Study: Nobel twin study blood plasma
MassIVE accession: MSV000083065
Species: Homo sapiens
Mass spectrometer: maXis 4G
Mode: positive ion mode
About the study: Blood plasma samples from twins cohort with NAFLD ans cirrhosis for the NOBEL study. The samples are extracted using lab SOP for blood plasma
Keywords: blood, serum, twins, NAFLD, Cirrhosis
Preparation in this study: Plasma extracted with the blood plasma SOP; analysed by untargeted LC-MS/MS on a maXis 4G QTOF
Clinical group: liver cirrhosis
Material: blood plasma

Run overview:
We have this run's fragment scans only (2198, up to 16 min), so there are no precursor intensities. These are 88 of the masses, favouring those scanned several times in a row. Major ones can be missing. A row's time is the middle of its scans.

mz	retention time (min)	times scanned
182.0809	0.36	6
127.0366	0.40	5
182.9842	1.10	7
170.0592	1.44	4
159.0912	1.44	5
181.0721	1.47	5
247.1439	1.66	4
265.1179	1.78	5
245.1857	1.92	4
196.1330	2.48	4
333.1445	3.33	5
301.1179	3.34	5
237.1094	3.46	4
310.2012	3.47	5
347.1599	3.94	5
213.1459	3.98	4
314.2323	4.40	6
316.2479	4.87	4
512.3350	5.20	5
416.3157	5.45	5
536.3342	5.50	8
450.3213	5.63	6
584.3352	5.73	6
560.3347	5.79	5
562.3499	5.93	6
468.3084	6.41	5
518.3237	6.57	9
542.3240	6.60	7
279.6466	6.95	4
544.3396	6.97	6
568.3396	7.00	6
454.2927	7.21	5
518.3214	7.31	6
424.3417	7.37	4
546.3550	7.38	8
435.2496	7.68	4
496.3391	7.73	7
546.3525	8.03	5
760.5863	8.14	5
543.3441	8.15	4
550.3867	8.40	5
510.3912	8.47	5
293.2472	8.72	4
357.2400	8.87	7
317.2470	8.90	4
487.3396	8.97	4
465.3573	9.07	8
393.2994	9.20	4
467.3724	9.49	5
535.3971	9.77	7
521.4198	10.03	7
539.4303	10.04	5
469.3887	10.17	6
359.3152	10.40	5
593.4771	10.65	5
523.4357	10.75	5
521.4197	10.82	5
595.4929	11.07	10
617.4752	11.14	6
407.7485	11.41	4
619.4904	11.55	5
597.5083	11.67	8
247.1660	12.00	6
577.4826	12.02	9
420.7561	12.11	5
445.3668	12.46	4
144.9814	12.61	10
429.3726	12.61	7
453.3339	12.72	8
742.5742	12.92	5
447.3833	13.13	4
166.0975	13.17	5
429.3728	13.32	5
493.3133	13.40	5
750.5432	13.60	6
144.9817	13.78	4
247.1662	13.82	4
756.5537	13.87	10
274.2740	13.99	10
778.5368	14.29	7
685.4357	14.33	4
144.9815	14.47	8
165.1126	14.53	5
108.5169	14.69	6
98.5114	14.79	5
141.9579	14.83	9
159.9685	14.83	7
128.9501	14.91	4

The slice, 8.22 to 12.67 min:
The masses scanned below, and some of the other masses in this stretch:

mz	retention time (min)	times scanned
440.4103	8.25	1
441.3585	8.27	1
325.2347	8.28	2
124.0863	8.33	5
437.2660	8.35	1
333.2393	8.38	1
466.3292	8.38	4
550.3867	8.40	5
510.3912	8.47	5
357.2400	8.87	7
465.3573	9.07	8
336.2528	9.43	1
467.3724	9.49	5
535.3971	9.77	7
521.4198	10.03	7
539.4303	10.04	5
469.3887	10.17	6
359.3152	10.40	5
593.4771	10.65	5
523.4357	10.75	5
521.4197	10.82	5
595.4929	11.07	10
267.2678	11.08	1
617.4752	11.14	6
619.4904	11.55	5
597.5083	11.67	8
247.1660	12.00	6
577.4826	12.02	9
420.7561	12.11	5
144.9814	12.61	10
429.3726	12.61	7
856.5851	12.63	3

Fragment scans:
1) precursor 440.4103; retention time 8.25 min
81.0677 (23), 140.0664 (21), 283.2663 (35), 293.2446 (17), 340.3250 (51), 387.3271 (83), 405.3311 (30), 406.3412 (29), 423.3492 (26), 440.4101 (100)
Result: Tentative composition C27H54NO3+. A better scan would help confirm this. Much of the strong signal is not assigned to this ion.

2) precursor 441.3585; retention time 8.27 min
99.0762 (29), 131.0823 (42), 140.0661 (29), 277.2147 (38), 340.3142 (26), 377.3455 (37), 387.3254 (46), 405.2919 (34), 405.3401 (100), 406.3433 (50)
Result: Tentative composition C26H49O5+. A better scan would help confirm this. Much of the strong signal is not assigned to this ion.

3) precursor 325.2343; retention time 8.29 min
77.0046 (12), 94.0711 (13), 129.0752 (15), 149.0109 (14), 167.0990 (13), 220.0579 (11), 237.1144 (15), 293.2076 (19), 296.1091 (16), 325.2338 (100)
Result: Composition C17H34NaO4+; not identified further. Another ion of the same compound would help confirm this.

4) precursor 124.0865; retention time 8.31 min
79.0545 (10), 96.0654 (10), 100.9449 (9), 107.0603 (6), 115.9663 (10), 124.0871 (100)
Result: Likely formula C6H9N3 ([M+H]+, ion C6H10N3+).

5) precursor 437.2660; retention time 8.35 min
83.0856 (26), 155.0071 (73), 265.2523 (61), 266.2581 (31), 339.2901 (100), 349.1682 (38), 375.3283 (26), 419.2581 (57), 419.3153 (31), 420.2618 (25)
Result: Likely the lipid LPA 18:1 (C21H41O7P, [M+H]+). Much of the strong signal is not assigned to this ion.

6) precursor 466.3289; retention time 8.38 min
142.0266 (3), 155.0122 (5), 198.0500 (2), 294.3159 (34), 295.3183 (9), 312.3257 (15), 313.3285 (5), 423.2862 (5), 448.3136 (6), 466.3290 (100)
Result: A weak lead: LPE O-18:1, C23H48NO6P, [M+H]+. A better scan would help confirm this. Confidence 0.54.
Annotated peaks: 142.0266 C2H9NO4P+; 294.3159 C20H40N+; 312.3257 C20H42NO+; 423.2862 C21H44O6P+ loss of C2H5N; 466.3290 C23H49NO6P+ (precursor)

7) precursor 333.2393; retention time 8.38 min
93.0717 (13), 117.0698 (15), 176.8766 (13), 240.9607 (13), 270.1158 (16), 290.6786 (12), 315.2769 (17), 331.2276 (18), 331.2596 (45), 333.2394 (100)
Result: By mass alone: 117.0698 C9H9+. No confident formula. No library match.

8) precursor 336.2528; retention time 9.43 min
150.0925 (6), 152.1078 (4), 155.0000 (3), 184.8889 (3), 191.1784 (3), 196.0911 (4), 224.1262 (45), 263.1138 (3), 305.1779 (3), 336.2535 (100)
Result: Composition C20H34NO3+; not identified further. Confidence 1.00.
Annotated peaks: 191.1784 C14H23+; 224.1262 C12H18NO3+; 336.2535 C20H34NO3+ (precursor)

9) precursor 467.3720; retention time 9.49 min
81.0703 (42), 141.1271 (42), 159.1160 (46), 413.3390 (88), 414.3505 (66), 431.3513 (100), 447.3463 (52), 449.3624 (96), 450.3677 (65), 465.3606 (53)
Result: Level 4: C28H50O5 | [M+H]+.
Annotated peaks: 81.0703 C6H9+; 141.1271 C9H17O+; 159.1160 C12H15+; 413.3390 C28H45O2+ loss of 3 H2O; 431.3513 C28H47O3+ loss of 2 H2O; 449.3624 C28H49O4+ loss of H2O; 450.3677 C28H50O4+•

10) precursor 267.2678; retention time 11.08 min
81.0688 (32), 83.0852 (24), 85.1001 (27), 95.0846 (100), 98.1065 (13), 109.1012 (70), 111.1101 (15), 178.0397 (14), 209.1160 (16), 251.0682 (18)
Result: Composition C18H35O+; not identified further. Confidence 0.99.
Annotated peaks: 81.0688 C6H9+; 83.0852 C6H11+; 85.1001 C6H13+; 95.0846 C7H11+; 109.1012 C8H13+

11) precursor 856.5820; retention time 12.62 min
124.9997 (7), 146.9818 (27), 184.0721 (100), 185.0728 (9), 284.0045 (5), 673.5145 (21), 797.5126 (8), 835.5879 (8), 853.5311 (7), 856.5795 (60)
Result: Lipid PC 42:9 (C50H82NO8P, [M+H]+); chains and positions are not fixed. Confidence 0.91.
Annotated peaks: 124.9997 C2H6O4P+; 184.0721 C5H15NO4P+; 797.5126 C47H74O8P+ loss of C3H9N; 856.5795 C50H83NO8P+ (precursor)

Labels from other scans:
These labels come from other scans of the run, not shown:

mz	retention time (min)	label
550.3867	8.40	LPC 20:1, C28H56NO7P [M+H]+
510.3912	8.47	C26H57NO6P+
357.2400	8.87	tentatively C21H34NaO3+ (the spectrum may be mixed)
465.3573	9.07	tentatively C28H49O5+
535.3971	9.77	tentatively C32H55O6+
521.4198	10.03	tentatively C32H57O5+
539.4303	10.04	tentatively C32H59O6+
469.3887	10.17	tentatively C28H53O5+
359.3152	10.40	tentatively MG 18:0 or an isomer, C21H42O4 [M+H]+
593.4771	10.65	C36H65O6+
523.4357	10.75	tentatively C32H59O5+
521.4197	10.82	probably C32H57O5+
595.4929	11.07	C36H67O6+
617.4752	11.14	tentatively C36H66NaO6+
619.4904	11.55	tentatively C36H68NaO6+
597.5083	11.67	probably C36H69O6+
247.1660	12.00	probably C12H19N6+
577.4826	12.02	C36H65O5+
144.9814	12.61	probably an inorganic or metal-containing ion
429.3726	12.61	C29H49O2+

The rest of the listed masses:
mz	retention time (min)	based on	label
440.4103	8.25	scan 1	tentatively C27H54NO3+ (the spectrum may be mixed)
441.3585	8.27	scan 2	tentatively C26H49O5+ (the spectrum may be mixed)
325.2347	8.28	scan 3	probably C17H34NaO4+
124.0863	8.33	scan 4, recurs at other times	probably C6H9N3 [M+H]+ (perhaps background, or a peak's tail)
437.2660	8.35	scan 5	likely LPA 18:1, C21H41O7P [M+H]+ (the spectrum may be mixed)
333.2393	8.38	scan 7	not assigned
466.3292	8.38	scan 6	tentatively LPE O-18:1, C23H48NO6P [M+H]+
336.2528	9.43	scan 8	C20H34NO3+
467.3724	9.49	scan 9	probably C28H50O5 [M+H]+
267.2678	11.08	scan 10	C18H35O+
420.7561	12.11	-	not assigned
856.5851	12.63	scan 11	PC 42:9, C50H82NO8P [M+H]+